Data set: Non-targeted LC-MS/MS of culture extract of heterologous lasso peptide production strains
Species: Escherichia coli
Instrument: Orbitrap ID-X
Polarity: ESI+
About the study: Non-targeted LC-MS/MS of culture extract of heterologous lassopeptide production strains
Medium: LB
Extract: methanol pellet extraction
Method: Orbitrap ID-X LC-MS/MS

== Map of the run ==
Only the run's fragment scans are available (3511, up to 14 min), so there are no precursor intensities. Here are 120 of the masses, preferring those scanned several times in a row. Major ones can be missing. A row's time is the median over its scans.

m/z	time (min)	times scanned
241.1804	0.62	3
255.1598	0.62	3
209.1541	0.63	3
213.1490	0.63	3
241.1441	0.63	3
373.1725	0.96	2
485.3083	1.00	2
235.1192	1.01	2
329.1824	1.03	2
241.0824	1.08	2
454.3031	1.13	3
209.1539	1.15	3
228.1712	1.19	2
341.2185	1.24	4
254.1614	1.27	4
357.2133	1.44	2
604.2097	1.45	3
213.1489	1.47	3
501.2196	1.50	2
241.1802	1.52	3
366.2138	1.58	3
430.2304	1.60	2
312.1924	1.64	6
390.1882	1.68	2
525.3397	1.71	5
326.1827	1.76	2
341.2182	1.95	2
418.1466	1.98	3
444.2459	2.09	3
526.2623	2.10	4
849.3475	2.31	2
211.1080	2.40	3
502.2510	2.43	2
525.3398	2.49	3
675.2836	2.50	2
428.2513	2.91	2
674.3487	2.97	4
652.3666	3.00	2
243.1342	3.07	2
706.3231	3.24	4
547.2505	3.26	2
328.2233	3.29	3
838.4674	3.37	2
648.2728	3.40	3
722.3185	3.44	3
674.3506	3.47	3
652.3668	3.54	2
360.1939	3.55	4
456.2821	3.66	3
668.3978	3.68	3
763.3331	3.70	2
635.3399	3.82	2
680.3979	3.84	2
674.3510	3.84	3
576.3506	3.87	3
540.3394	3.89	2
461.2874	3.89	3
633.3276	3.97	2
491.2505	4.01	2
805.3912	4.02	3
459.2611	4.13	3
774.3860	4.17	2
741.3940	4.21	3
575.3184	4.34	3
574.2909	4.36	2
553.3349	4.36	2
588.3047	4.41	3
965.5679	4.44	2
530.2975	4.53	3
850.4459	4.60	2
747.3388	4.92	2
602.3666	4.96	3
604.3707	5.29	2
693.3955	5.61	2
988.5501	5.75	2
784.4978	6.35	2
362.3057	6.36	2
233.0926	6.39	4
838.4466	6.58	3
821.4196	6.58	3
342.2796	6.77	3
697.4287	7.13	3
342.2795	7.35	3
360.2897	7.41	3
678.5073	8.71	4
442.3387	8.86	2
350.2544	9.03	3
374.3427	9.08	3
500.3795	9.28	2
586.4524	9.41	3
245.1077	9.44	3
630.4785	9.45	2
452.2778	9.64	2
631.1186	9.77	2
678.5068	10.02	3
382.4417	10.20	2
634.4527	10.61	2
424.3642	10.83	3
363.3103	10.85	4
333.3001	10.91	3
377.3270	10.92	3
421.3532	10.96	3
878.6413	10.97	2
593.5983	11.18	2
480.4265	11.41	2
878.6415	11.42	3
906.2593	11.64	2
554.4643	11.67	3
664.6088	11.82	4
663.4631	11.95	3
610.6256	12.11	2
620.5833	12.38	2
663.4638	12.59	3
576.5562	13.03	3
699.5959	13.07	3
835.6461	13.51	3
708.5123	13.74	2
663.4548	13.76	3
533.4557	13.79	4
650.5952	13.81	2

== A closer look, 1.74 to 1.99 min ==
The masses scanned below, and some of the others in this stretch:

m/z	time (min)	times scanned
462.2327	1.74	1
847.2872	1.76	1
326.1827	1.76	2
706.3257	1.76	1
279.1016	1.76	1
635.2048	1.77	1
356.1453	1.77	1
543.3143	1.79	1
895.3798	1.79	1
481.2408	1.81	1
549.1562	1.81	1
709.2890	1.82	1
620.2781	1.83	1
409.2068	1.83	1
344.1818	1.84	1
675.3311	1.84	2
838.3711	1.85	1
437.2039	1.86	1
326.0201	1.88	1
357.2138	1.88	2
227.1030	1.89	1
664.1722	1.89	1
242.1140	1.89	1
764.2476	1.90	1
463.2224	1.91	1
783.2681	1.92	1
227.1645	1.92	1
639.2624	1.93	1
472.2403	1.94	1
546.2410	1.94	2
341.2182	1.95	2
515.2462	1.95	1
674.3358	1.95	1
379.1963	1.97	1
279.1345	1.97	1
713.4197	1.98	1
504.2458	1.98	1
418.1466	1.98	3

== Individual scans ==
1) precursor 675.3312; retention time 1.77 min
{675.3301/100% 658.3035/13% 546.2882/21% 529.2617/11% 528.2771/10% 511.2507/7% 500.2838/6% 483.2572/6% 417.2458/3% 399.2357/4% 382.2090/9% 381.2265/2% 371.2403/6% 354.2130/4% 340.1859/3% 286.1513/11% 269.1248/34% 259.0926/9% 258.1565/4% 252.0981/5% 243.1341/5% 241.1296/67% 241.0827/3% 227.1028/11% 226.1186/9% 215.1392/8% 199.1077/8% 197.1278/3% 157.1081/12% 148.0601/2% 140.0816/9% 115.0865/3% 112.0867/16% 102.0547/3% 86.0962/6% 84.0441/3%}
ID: Ion C27H47N8O12+, likely [M+H]+ of C27H46N8O12; structure open. Class: Polypeptides.
Peaks: 675.3301 = precursor; 658.3035 = C27H44N7O12+ (NH3 lost); 546.2882 = C22H40N7O9+; 529.2617 = C22H37N6O9+; 399.2357 = C17H31N6O5+; 382.2090 = C17H28N5O5+; 371.2403 = C16H31N6O4+; 340.1859 = C16H26N3O5+; 286.1513 = C11H20N5O4+; 258.1565 = C10H20N5O3+; 241.1296 = C10H17N4O3+; 227.1028 = C10H15N2O4+; 226.1186 = C10H16N3O3+; 215.1392 = C10H19N2O3+; 199.1077 = C9H15N2O3+; 197.1278 = C10H17N2O2+; 157.1081 = C6H13N4O+; 140.0816 = C6H10N3O+; 115.0865 = C5H11N2O+; 112.0867 = C5H10N3+; 102.0547 = C4H8NO2+; 86.0962 = C5H12N+; 84.0441 = C4H6NO+
Structure candidates for C27H46N8O12 [M+H]+, most likely first: 0.09 CCC(C)C(NC(=O)C(CCC(=O)O)NC(=O)C(N)CCCNC(=N)N)C(=O)NC(CCC(=O)O)C(=O)NC(CCC(=O)O)C(=O)O (in silico); 0.08 CC(C)CC(NC(=O)C(CCC(=O)O)NC(=O)C(N)CCCN=C(N)N)C(=O)NC(CCC(=O)O)C(=O)NC(CCC(=O)O)C(=O)O; 0.83 other

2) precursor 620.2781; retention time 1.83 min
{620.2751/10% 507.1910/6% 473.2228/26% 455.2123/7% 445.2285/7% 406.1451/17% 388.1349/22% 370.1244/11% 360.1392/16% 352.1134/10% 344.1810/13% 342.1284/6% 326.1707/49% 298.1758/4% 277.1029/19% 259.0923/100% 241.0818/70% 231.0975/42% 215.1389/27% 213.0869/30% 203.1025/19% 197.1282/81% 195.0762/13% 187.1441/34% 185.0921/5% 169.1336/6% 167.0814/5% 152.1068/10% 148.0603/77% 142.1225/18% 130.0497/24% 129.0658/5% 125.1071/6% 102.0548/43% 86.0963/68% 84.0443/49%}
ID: Ion C25H42N5O13+, likely [M+H]+ of C25H41N5O13; structure open. Class: Polypeptides.
Peaks: 620.2751 = precursor; 507.1910 = C19H31N4O12+; 406.1451 = C15H24N3O10+; 388.1349 = C15H22N3O9+; 370.1244 = C15H20N3O8+; 360.1392 = C14H22N3O8+; 352.1134 = C15H18N3O7+; 344.1810 = C15H26N3O6+; 342.1284 = C14H20N3O7+; 326.1707 = C15H24N3O5+; 277.1029 = C10H17N2O7+; 259.0923 = C10H15N2O6+; 241.0818 = C10H13N2O5+; 231.0975 = C9H15N2O5+; 215.1389 = C10H19N2O3+; 213.0869 = C9H13N2O4+; 203.1025 = C8H15N2O4+; 197.1282 = C10H17N2O2+; 195.0762 = C9H11N2O3+; 187.1441 = C9H19N2O2+; 185.0921 = C8H13N2O3+; 169.1336 = C9H17N2O+; 167.0814 = C8H11N2O2+; 152.1068 = C9H14NO+; 148.0603 = C5H10NO4+; 142.1225 = C8H16NO+; 130.0497 = C5H8NO3+; 129.0658 = C5H9N2O2+; 125.1071 = C7H13N2+; 102.0548 = C4H8NO2+; 86.0963 = C5H12N+; 84.0443 = C4H6NO+
Structure candidates for C25H41N5O13 [M+H]+, most likely first: 0.09 CC(C)CC(N)C(=O)NC(C(=O)NC(CCC(=O)O)C(=O)NC(CCC(=O)O)C(=O)NC(CCC(=O)O)C(=O)O)C(C)O (in silico); 0.04 CCC(C)C(N)C(=O)NC(C(=O)NC(CCC(=O)O)C(=O)NC(CCC(=O)O)C(=O)NC(CCC(=O)O)C(=O)O)C(C)O (in silico); 0.87 other

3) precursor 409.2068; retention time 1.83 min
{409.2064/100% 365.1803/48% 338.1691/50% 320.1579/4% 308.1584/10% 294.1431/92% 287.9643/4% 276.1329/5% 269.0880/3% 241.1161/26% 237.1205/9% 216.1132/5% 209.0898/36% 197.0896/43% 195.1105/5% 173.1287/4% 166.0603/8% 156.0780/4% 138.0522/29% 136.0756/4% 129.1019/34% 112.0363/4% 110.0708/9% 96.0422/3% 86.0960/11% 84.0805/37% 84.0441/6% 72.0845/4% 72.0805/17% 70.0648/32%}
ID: Ion C17H30N4NaO6+, likely [M+Na]+ of C17H30N4O6; structure open.
Peaks: 409.2064 = precursor; 338.1691 = C14H25N3NaO5+ (C3H5NO lost); 320.1579 = C14H23N3NaO4+ (C3H7NO2 lost); 308.1584 = C13H23N3NaO4+; 294.1431 = C12H21N3NaO4+; 241.1161 = C9H18N2NaO4+; 237.1205 = C10H18N2NaO3+; 216.1132 = C12H14N3O+; 209.0898 = C8H14N2NaO3+; 197.0896 = C7H14N2NaO3+; 195.1105 = C8H16N2NaO2+; 173.1287 = C8H17N2O2+; 166.0603 = C7H8N3O2+; 156.0780 = C9H11NNa+; 138.0522 = C5H9NNaO2+; 129.1019 = C6H13N2O+; 110.0708 = C5H8N3+; 86.0960 = C5H12N+; 84.0805 = C5H10N+; 84.0441 = C4H6NO+; 72.0805 = C4H10N+; 70.0648 = C4H8N+
Structure candidates for C17H30N4O6 [M+Na]+, most likely first: 0.19 CC(NC(=O)C1CCCN1C(=O)C(NC(=O)C(N)C(C)O)C(C)C)C(=O)O (in silico); 0.08 CC(C)C(NC(=O)C(N)C(C)O)C(=O)N1CCCC1C(=O)N(C)CC(=O)O; 0.73 other

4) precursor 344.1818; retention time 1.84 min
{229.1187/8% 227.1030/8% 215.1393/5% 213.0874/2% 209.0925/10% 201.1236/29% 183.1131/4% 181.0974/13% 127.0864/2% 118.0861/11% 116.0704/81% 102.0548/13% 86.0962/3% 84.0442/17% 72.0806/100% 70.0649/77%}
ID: Ion C15H26N3O6+, likely [M+H]+ of C15H25N3O6; structure open. Class: Carboxylic acids and derivatives.
Peaks: 229.1187 = C10H17N2O4+; 227.1030 = C10H15N2O4+; 215.1393 = C10H19N2O3+; 209.0925 = C10H13N2O3+; 201.1236 = C9H17N2O3+; 181.0974 = C9H13N2O2+; 118.0861 = C5H12NO2+; 116.0704 = C5H10NO2+; 102.0548 = C4H8NO2+; 84.0442 = C4H6NO+; 72.0806 = C4H10N+; 70.0649 = C4H8N+
Structure candidates for C15H25N3O6 [M+H]+, most likely first: 0.38 Val-Glu-Pro, CC(C)C(N)C(=O)NC(CCC(=O)O)C(=O)N1CCCC1C(=O)O; 0.11 Glu-Val-Pro, CC(C)C(NC(=O)C(N)CCC(=O)O)C(=O)N1CCCC1C(=O)O; 0.51 other

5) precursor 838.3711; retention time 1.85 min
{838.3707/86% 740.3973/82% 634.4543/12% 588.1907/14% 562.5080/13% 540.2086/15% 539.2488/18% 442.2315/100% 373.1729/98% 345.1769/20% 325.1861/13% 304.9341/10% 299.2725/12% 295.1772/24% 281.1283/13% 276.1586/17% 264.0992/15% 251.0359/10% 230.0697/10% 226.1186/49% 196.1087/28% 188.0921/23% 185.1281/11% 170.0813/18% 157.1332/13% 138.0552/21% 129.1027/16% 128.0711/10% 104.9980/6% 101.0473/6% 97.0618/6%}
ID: Ion formula probably C38H56N5O16+. This ion alone may not settle the call.
Peaks: 838.3707 = precursor; 345.1769 = C14H25N4O6+; 299.2725 = C22H35+; 295.1772 = C14H23N4O3+; 281.1283 = C17H17N2O2+; 276.1586 = C16H22NO3+; 264.0992 = C14H16O5+•; 226.1186 = C10H16N3O3+; 196.1087 = C9H14N3O2+; 185.1281 = C9H17N2O2+; 170.0813 = C8H12NO3+; 157.1332 = C8H17N2O+; 138.0552 = C7H8NO2+; 129.1027 = C6H13N2O+; 128.0711 = C6H10NO2+

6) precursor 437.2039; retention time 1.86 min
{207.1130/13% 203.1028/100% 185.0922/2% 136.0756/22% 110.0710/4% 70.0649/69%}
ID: Ion C20H29N4O7+, likely [M+H]+ of C20H28N4O7; structure open. Class: Polypeptides.
Peaks: 207.1130 = C11H15N2O2+; 203.1028 = C8H15N2O4+; 136.0756 = C8H10NO+; 70.0649 = C4H8N+
Structure candidates for C20H28N4O7 [M+H]+, most likely first: 0.10 CC(NC(=O)C(N)Cc1ccc(O)cc1)C(=O)N1CCCC1C(=O)NC(CO)C(=O)O (in silico); 0.06 CC(N)C(=O)NC(Cc1ccc(O)cc1)C(=O)N1CCCC1C(=O)NC(CO)C(=O)O (in silico); 0.84 other

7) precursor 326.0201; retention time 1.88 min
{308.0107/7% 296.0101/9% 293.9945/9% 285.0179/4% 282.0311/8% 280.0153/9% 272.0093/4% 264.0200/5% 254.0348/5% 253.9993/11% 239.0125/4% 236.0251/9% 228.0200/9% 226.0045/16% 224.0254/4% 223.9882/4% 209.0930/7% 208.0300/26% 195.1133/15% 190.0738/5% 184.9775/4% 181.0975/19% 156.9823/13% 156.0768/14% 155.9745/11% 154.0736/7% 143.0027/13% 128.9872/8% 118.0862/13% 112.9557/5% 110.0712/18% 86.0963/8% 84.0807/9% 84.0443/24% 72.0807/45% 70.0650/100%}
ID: Small ions: 118.0862 C5H12NO2+, 110.0712 C5H8N3+, 86.0963 C5H12N+, 84.0807 C5H10N+, 84.0443 C4H6NO+, 72.0807 C4H10N+, 70.0650 C4H8N+. Formula: undetermined. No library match.

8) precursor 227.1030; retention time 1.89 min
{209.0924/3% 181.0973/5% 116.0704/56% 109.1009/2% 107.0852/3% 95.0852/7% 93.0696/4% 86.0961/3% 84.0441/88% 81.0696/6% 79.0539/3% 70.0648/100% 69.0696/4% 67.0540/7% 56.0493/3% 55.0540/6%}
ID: C10H14N2O4, seen as [M+H]+. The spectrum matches PyroGlu-Pro, O=C1CCC(C(=O)N2CCCC2C(=O)O)N1 (MSI level 2). Belongs to Carboxylic acids and derivatives.
Peaks: 209.0924 = C10H13N2O3+ (H2O lost); 181.0973 = C9H13N2O2+ (CH2O2 lost); 116.0704 = C5H10NO2+; 84.0441 = C4H6NO+; 70.0648 = C4H8N+ pyrrolinium (proline/pyrrolidine immonium); 56.0493 = C3H6N+

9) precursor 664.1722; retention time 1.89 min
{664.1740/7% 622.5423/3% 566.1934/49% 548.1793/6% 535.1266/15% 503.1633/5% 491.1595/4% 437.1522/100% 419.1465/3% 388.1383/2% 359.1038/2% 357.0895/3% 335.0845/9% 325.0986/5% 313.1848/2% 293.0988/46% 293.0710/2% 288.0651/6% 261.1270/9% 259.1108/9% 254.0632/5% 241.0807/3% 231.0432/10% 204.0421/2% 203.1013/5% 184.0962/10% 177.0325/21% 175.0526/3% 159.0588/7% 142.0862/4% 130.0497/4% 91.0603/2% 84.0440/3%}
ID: Losses from the precursor: H3PO4 to 566.1934, C5H7NO3 to 535.1266. Formula: undetermined. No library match.

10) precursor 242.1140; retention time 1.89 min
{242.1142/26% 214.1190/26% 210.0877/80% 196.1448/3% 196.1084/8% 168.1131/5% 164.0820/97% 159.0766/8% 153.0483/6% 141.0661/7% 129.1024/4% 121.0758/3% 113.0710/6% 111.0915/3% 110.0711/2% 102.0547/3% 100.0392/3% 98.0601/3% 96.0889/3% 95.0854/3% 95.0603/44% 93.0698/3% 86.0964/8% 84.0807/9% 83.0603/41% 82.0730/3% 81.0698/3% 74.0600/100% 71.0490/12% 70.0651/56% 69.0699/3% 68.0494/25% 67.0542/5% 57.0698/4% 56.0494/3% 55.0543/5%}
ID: Ion C10H16N3O4+, likely [M+H]+ of C10H15N3O4; structure open. Class: Carboxylic acids and derivatives.
Peaks: 242.1142 = precursor; 214.1190 = C9H16N3O3+ (CO lost); 210.0877 = C9H12N3O3+ (CH4O lost); 196.1084 = C9H14N3O2+ (CH2O2 lost); 168.1131 = C8H14N3O+ (C2H2O3 lost); 164.0820 = C8H10N3O+ (C2H6O3 lost); 159.0766 = C6H11N2O3+ (C4H5NO lost); 141.0661 = C6H9N2O2+; 113.0710 = C5H9N2O+; 95.0603 = C5H7N2+; 86.0964 = C5H12N+; 84.0807 = C5H10N+; 83.0603 = C4H7N2+; 74.0600 = C3H8NO+; 71.0490 = C4H7O+; 70.0651 = C4H8N+; 68.0494 = C4H6N+; 67.0542 = C5H7+; 55.0543 = C4H7+
Structure candidates for C10H15N3O4 [M+H]+, most likely first: 0.08 COCC(NC(=O)C1CCCN1C#N)C(=O)O (in silico); 0.04 2-imino-3-methylene-5-(carboxy-threoninyl)pyrrolidine, C=C1CC(C(=O)NC(C(=O)O)C(C)O)NC1=N; 0.88 other

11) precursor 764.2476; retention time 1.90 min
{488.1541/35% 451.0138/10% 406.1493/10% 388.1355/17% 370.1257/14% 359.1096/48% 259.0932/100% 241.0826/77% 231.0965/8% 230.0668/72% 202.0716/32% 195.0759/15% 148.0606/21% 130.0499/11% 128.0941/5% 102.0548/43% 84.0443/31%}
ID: Small ions: 148.0606 C5H10NO4+, 130.0499 C5H8NO3+, 102.0548 C4H8NO2+, 84.0443 C4H6NO+. Formula: undetermined. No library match.

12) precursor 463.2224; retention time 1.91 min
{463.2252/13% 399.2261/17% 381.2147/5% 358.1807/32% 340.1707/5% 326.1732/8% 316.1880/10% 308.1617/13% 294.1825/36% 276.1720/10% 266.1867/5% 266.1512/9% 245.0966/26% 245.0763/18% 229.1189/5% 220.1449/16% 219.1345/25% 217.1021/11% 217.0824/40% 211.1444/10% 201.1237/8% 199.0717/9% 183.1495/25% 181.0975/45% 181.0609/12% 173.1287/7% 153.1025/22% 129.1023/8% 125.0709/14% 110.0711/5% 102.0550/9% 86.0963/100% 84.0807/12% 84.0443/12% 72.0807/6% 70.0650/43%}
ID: Ion C19H35N4O7S+, likely [M+H]+ of C19H34N4O7S; structure open. Class: Polypeptides.
Peaks: 463.2252 = precursor; 381.2147 = C18H29N4O5+; 326.1732 = C12H28N3O5S+; 266.1867 = C14H24N3O2+; 245.0763 = C9H13N2O6+; 229.1189 = C10H17N2O4+; 220.1449 = C12H18N3O+; 219.1345 = C9H19N2O4+; 217.0824 = C8H13N2O5+; 211.1444 = C11H19N2O2+; 201.1237 = C9H17N2O3+; 199.0717 = C8H11N2O4+; 183.1495 = C10H19N2O+; 181.0975 = C9H13N2O2+; 181.0609 = C8H9N2O3+; 173.1287 = C8H17N2O2+; 153.1025 = C8H13N2O+; 129.1023 = C6H13N2O+; 125.0709 = C6H9N2O+; 110.0711 = C5H8N3+; 102.0550 = C4H8NO2+; 86.0963 = C5H12N+; 84.0807 = C5H10N+; 84.0443 = C4H6NO+; 72.0807 = C4H10N+; 70.0650 = C4H8N+
Structure candidates for C19H34N4O7S [M+H]+, most likely first: 0.16 CCC(C)C(NC(=O)C1CCCN1C(=O)C(N)CCS(C)=O)C(=O)NC(CO)C(=O)O (in silico); 0.84 other

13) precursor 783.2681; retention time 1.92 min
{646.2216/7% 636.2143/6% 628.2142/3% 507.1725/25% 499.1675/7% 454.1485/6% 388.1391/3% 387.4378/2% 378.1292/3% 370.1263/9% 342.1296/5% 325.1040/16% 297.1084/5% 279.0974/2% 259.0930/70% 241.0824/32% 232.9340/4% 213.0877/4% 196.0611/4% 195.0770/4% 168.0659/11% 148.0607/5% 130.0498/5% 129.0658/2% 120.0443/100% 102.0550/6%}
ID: Small ions: 168.0659 C8H10NO3+, 102.0550 C4H8NO2+. Formula: undetermined. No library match.

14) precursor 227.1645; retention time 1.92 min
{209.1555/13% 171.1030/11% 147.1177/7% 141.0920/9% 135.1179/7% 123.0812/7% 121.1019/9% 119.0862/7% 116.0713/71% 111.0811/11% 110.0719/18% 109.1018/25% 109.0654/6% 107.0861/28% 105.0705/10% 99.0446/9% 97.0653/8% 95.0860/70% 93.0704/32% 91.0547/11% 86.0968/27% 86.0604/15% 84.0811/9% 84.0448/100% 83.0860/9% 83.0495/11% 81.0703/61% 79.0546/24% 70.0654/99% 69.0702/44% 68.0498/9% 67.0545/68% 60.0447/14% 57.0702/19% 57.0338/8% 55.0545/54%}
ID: Small ions: 109.1018 C8H13+, 109.0654 C7H9O+, 107.0861 C8H11+, 99.0446 C5H7O2+, 97.0653 C6H9O+, 95.0860 C7H11+, 93.0704 C7H9+, 83.0860 C6H11+, 83.0495 C5H7O+, 81.0703 C6H9+, 79.0546 C6H7+, 69.0702 C5H9+, 67.0545 C5H7+, 57.0702 C4H9+, 57.0338 C3H5O+, 55.0545 C4H7+. Formula: undetermined. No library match.

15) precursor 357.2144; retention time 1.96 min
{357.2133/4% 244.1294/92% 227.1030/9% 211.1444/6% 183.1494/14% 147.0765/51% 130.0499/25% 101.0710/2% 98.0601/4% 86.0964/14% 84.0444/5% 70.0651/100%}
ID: Ion C16H29N4O5+, likely [M+H]+ of C16H28N4O5; structure open.
Peaks: 357.2133 = precursor; 244.1294 = C10H18N3O4+; 227.1030 = C10H15N2O4+; 211.1444 = C11H19N2O2+; 183.1494 = C10H19N2O+; 147.0765 = C5H11N2O3+; 130.0499 = C5H8NO3+; 98.0601 = C5H8NO+; 86.0964 = C5H12N+; 84.0444 = C4H6NO+; 70.0651 = C4H8N+
Structure candidates for C16H28N4O5 [M+H]+, most likely first: 0.24 Leu-Pro-Gln, CC(C)CC(N)C(=O)N1CCCC1C(=O)NC(CCC(N)=O)C(=O)O; 0.15 Ile-Pro-Gln, CCC(C)C(N)C(=O)N1CCCC1C(=O)NC(CCC(N)=O)C(=O)O; 0.61 other

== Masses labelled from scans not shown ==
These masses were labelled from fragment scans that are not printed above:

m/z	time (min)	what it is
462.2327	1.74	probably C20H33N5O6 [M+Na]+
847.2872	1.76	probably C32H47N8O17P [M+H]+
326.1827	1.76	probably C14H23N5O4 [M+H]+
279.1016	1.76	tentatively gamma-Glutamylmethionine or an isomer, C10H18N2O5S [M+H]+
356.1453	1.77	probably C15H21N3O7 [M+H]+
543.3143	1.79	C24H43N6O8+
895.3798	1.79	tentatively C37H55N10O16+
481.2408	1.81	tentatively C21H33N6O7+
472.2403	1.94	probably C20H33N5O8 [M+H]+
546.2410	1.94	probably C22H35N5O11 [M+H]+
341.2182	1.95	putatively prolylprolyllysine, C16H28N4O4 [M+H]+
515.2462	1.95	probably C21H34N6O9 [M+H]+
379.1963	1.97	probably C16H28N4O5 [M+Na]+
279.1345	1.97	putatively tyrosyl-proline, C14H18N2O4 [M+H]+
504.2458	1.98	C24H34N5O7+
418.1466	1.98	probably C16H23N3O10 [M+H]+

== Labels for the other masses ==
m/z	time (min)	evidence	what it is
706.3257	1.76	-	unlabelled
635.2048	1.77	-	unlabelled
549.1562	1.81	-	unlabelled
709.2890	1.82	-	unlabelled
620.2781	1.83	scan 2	probably C25H41N5O13 [M+H]+
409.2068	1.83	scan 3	probably C17H30N4O6 [M+Na]+
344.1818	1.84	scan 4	probably C15H25N3O6 [M+H]+
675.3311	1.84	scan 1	probably C27H46N8O12 [M+H]+
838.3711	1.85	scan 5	tentatively C38H56N5O16+
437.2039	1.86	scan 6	probably C20H28N4O7 [M+H]+
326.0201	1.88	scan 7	unlabelled
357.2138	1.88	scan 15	probably C16H28N4O5 [M+H]+
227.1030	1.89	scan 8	putatively PyroGlu-Pro, C10H14N2O4 [M+H]+
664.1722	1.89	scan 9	unlabelled
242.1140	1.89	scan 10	probably C10H15N3O4 [M+H]+
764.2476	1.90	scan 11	unlabelled
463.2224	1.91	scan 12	probably C19H34N4O7S [M+H]+
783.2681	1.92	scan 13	unlabelled
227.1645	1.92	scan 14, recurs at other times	unlabelled (perhaps background, or a peak's tail)
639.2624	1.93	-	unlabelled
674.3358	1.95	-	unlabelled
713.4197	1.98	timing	probably [2M+H]+ of the molecule that gives 379.1963 (C16H28N4O5)

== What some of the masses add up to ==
- At 1.97 min, 2 masses probably come from one molecule, C16H28N4O5: 379.1963 [M+Na]+ and 713.4197 [2M+H]+.